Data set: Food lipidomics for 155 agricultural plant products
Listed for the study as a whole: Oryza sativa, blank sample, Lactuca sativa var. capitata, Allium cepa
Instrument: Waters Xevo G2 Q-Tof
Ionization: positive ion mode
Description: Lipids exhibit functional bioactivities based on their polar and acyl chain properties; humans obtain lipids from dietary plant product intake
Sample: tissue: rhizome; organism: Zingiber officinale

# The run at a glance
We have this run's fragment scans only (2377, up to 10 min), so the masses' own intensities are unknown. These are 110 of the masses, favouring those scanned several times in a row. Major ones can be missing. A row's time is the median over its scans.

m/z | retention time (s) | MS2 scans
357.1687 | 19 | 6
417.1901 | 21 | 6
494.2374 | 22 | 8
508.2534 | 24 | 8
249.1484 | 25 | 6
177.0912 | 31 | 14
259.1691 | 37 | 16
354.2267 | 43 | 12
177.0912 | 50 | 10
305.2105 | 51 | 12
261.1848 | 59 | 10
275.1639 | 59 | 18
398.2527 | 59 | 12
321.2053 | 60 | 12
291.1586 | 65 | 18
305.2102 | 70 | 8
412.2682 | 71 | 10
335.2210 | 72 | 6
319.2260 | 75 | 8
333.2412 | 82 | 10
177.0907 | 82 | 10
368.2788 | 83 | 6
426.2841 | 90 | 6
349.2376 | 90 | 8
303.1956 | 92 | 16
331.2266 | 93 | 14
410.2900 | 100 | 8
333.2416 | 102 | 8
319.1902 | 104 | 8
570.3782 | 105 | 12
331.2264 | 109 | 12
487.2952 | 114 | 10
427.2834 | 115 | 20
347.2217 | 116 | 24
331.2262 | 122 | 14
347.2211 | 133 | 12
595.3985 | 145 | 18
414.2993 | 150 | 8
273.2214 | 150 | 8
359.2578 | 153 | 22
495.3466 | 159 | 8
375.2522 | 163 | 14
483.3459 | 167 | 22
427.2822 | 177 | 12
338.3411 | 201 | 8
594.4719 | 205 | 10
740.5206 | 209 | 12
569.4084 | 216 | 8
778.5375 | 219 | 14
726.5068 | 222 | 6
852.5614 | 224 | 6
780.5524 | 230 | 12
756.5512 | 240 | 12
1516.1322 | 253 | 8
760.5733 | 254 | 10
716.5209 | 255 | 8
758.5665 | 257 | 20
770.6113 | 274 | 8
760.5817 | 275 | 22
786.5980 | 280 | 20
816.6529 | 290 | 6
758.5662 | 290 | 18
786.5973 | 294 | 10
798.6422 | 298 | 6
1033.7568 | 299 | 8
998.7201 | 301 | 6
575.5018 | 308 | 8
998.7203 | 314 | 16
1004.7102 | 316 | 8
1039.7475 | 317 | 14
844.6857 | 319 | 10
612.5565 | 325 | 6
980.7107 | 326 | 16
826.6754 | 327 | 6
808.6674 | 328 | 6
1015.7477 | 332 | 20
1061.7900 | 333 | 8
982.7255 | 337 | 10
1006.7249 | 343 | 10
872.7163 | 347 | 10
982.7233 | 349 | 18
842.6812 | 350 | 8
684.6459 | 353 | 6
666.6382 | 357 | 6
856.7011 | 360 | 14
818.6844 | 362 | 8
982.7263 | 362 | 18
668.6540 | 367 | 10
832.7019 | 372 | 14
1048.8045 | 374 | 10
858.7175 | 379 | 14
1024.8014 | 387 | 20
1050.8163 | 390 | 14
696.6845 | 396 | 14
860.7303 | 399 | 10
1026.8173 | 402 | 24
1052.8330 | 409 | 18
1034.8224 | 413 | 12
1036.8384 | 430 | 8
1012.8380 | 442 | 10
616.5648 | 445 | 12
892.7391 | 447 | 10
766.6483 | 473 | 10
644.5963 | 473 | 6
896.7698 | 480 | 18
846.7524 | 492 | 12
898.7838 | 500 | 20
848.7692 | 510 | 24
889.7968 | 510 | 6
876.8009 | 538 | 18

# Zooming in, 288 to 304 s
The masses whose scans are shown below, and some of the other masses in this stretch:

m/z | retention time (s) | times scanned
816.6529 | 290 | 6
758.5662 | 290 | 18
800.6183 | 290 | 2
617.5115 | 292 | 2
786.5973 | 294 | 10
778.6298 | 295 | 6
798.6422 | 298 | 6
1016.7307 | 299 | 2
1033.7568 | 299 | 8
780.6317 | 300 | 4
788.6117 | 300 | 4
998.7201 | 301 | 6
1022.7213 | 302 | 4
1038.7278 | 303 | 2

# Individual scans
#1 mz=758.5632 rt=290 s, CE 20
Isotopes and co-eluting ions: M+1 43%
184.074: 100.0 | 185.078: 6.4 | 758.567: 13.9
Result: Tentatively the lipid PC 34:2 (C42H80NO8P, [M+H]+).

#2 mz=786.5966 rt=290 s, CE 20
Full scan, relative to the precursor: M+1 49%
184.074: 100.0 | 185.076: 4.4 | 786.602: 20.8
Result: Composition C44H85NO8P+; not identified further. This scan alone may not settle the call.

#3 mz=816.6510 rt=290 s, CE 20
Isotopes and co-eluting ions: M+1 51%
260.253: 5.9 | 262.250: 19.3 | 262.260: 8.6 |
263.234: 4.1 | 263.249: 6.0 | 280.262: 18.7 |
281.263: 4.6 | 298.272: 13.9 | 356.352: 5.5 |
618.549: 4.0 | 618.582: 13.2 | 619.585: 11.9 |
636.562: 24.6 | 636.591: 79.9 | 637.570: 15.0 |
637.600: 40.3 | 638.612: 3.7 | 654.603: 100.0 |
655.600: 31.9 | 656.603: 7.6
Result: Tentatively the lipid HexCer 40:1;O4 (C46H89NO10, [M+H]+).
Peaks:
280.262 = C18H34NO+
298.272 = C18H36NO2+
356.352 = C22H46NO2+
618.582 = C40H76NO3+ loss of C6H14O7
619.585 = C44H75O+
636.562 = C39H74NO5+ loss of C7H16O5
636.591 = C40H78NO4+ loss of C6H12O6
637.570 = C40H77O5+ loss of C6H13NO5
654.603 = C40H80NO5+ loss of C6H10O5
655.600 = C44H79O3+

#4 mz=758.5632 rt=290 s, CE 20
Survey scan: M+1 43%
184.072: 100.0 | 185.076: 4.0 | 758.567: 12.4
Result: Tentative composition C42H81NO8P+. Class: Glycerophospholipids.
Peaks:
184.072 = C5H15NO4P+
758.567 = precursor

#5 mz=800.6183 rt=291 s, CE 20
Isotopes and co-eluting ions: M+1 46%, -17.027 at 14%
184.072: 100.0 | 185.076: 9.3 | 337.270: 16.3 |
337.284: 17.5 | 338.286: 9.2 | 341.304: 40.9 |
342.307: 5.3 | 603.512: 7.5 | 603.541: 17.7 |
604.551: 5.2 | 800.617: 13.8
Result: C45H87NO8P+; most likely C45H86NO8P as [M+H]+. No structure assigned. This scan alone may not settle the call.
Peaks:
184.072 = C5H15NO4P+
337.284 = C18H42O3P+
338.286 = C24H36N+
341.304 = C21H41O3+
800.617 = precursor

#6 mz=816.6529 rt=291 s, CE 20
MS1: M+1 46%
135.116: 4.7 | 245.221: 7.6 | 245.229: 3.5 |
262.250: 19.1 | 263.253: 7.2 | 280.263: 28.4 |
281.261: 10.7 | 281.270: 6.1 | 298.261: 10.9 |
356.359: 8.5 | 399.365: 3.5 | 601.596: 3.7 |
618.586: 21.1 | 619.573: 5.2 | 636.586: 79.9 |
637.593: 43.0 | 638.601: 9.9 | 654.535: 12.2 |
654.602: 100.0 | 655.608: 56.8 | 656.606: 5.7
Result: Tentatively the lipid HexCer 40:1;O4 (C46H89NO10, [M+H]+).
Peaks:
135.116 = C10H15+
280.263 = C18H34NO+
618.586 = C40H76NO3+ loss of C6H14O7
637.593 = C44H77O2+
654.535 = C38H72NO7+ loss of C8H18O3
654.602 = C40H80NO5+ loss of C6H10O5

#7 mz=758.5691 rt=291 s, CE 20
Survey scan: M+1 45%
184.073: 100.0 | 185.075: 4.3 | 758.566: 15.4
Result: Tentatively the lipid PC 34:2 (C42H80NO8P, [M+H]+).
Peaks:
184.073 = C5H15NO4P+
758.566 = precursor

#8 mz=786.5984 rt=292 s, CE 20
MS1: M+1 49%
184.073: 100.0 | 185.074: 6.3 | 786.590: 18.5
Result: Tentative composition C44H85NO8P+.
Peaks:
184.073 = C5H15NO4P+

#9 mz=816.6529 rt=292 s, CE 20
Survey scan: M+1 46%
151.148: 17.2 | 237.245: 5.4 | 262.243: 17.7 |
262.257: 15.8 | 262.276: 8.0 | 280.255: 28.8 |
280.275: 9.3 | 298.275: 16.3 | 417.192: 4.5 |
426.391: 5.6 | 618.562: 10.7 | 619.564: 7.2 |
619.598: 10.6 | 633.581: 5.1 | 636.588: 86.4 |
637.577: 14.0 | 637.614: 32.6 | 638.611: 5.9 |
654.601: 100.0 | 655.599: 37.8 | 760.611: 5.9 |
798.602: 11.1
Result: C46H90NO10+; most likely C46H89NO10 as [M+H]+. No structure assigned.
Peaks:
151.148 = C11H19+
298.275 = C18H36NO2+
426.391 = C26H52NO3+
618.562 = C36H76NO6+ loss of C10H14O4
619.564 = C40H75O4+ loss of C6H15NO6
619.598 = C41H79O3+ loss of C5H11NO7
633.581 = C41H77O4+ loss of C5H13NO6
636.588 = C40H78NO4+ loss of C6H12O6
637.577 = C40H77O5+ loss of C6H13NO5
637.614 = C41H81O4+ loss of C5H9NO6
638.611 = C40H80NO4+ loss of C6H10O6
654.601 = C40H80NO5+ loss of C6H10O5
655.599 = C44H79O3+

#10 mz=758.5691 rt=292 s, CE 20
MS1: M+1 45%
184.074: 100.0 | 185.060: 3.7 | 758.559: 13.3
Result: C42H81NO8P+; most likely C42H80NO8P as [M+H]+. No structure assigned. Class: Glycerophospholipids.

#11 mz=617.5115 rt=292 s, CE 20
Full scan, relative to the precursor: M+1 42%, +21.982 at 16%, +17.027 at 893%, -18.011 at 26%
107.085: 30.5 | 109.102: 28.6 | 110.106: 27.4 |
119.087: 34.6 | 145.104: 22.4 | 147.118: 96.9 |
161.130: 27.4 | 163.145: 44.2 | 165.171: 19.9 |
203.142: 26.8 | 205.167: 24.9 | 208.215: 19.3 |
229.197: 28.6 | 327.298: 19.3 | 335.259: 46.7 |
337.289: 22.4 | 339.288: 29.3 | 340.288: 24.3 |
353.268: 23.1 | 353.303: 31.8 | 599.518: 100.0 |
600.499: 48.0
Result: Tentative composition C39H69O5+.

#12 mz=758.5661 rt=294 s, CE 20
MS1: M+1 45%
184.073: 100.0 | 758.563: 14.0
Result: C42H81NO8P+; most likely C42H80NO8P as [M+H]+. No structure assigned.
Peaks:
184.073 = C5H15NO4P+
758.563 = precursor

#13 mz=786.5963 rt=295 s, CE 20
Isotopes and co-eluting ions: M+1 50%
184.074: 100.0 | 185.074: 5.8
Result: Tentative composition C44H85NO8P+.

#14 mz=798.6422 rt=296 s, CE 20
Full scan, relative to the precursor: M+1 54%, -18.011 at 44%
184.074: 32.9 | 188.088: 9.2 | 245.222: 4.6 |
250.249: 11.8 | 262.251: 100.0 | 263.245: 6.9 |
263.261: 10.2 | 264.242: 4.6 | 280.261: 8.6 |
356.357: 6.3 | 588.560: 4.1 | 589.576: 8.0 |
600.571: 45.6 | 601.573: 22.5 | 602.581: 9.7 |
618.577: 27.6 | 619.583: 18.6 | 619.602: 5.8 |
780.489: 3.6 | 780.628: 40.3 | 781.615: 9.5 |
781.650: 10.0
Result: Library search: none. Formula: undetermined. Losses from the precursor: H2O to 780.628, C6H12O6 to 618.577.

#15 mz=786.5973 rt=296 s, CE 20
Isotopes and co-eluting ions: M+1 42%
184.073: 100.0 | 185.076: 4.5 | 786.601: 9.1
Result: Tentative composition C44H85NO8P+.
Peaks:
184.073 = C5H15NO4P+
786.601 = precursor

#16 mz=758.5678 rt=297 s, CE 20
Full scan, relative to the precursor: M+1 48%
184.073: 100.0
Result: Probably PC 34:2, C42H80NO8P, as [M+H]+.
Peaks:
184.073 = C5H15NO4P+

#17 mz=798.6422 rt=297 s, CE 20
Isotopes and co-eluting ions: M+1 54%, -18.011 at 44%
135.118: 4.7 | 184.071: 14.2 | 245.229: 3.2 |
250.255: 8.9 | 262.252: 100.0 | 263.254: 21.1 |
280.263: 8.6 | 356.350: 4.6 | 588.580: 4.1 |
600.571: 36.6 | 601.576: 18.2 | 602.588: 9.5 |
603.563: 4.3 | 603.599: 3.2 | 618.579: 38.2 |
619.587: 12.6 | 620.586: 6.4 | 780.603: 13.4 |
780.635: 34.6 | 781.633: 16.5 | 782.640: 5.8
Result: Tentatively the lipid HexCer 40:2;O3 (C46H87NO9, [M+H]+).
Peaks:
135.118 = C10H15+
250.255 = C17H32N+
262.252 = C18H32N+
280.263 = C18H34NO+
356.350 = C22H46NO2+
600.571 = C40H74NO2+ loss of C6H14O7
602.588 = C40H76NO2+ loss of C6H12O7
618.579 = C40H76NO3+ loss of C6H12O6
619.587 = C44H75O+
780.635 = C46H86NO8+ loss of H2O

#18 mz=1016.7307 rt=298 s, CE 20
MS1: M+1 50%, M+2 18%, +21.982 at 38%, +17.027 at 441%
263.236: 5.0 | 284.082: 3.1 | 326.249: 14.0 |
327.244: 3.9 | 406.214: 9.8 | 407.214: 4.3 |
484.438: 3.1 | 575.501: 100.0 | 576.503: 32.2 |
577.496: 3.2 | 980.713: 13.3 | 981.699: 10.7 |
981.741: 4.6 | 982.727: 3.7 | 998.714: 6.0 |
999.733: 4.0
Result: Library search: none. Formula: undetermined. Losses from the precursor: H2O + NH3 to 981.699, 2 H2O to 980.713.

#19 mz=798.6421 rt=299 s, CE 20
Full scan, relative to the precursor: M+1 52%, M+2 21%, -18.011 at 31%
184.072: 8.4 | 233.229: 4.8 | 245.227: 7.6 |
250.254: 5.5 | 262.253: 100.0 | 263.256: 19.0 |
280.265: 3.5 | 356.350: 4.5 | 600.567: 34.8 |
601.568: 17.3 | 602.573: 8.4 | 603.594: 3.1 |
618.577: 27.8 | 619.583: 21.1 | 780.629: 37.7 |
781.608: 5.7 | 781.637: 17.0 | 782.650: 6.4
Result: Tentatively the lipid HexCer 40:2;O3 (C46H87NO9, [M+H]+).
Peaks:
245.227 = C18H29+
250.254 = C17H32N+
262.253 = C18H32N+
356.350 = C22H46NO2+
600.567 = C40H74NO2+ loss of C6H14O7
618.577 = C40H76NO3+ loss of C6H12O6
619.583 = C44H75O+
780.629 = C46H86NO8+ loss of H2O

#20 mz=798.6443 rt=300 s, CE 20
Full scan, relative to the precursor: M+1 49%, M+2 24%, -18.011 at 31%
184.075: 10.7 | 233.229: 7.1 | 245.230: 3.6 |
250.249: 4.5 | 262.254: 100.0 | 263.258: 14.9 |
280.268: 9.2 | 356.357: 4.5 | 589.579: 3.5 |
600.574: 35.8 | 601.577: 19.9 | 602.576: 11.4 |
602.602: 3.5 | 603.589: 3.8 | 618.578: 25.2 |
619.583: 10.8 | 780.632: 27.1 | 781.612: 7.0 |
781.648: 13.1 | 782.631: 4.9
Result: Tentatively the lipid HexCer 40:2;O3 (C46H87NO9, [M+H]+).
Peaks:
184.075 = C12H10NO+
262.254 = C18H32N+
600.574 = C40H74NO2+ loss of C6H14O7
601.577 = C37H77O5+ loss of C9H11NO4
618.578 = C40H76NO3+ loss of C6H12O6
780.632 = C46H86NO8+ loss of H2O
781.612 = C46H85O9+ loss of NH3

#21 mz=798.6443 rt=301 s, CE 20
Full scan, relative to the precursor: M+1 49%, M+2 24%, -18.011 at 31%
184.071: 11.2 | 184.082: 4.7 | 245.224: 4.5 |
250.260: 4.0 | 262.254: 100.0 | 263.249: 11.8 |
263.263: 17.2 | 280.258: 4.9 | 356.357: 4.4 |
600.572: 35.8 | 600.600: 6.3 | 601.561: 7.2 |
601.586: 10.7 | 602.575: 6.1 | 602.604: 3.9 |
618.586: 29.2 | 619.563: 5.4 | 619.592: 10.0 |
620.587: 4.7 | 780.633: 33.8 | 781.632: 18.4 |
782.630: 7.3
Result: Tentatively the lipid HexCer 40:2;O3 (C46H87NO9, [M+H]+).
Peaks:
184.082 = C5H14NO6+
245.224 = C18H29+
262.254 = C18H32N+
600.572 = C40H74NO2+ loss of C6H14O7
601.561 = C40H73O3+ loss of C6H15NO6
601.586 = C41H77O2+ loss of C5H11NO7
602.575 = C36H76NO5+ loss of C10H12O4
618.586 = C40H76NO3+ loss of C6H12O6
619.563 = C40H75O4+ loss of C6H13NO5
780.633 = C46H86NO8+ loss of H2O

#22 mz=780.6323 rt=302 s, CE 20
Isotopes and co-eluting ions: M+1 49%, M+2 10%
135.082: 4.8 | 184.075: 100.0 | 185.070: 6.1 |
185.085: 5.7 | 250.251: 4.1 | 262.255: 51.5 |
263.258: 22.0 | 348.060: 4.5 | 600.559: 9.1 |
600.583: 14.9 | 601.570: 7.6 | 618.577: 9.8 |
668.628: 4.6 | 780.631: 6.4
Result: Comes out with scan 17, and together they fit one molecule, C46H87NO9, as [M+H]+ there and [M+H-H2O]+ here. Going by this scan only: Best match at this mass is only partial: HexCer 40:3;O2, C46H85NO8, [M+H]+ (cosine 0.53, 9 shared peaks). Formula: undetermined.

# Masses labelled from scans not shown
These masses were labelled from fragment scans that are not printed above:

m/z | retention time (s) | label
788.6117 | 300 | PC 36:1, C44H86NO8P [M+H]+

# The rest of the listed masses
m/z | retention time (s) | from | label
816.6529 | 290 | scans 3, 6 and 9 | tentatively HexCer 40:1;O4, C46H89NO10 [M+H]+
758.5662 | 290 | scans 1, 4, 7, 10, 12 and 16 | likely PC 34:2, C42H80NO8P [M+H]+
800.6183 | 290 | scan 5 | probably C45H86NO8P [M+H]+
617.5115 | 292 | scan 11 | tentatively C39H69O5+
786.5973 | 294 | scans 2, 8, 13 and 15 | probably C44H85NO8P+
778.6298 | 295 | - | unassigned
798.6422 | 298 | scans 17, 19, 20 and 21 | tentatively HexCer 40:2;O3, C46H87NO9 [M+H]+
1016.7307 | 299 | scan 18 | unassigned
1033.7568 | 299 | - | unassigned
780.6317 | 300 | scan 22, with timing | probably [M+H-H2O]+ of the molecule that gives 798.6422 (tentatively HexCer 40:2;O3)
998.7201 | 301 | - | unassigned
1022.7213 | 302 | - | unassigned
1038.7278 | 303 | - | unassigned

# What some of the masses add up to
- At 298 s, 2 masses probably come from one molecule, tentatively HexCer 40:2;O3 (C46H87NO9): 798.6422 [M+H]+ and 780.6317 [M+H-H2O]+.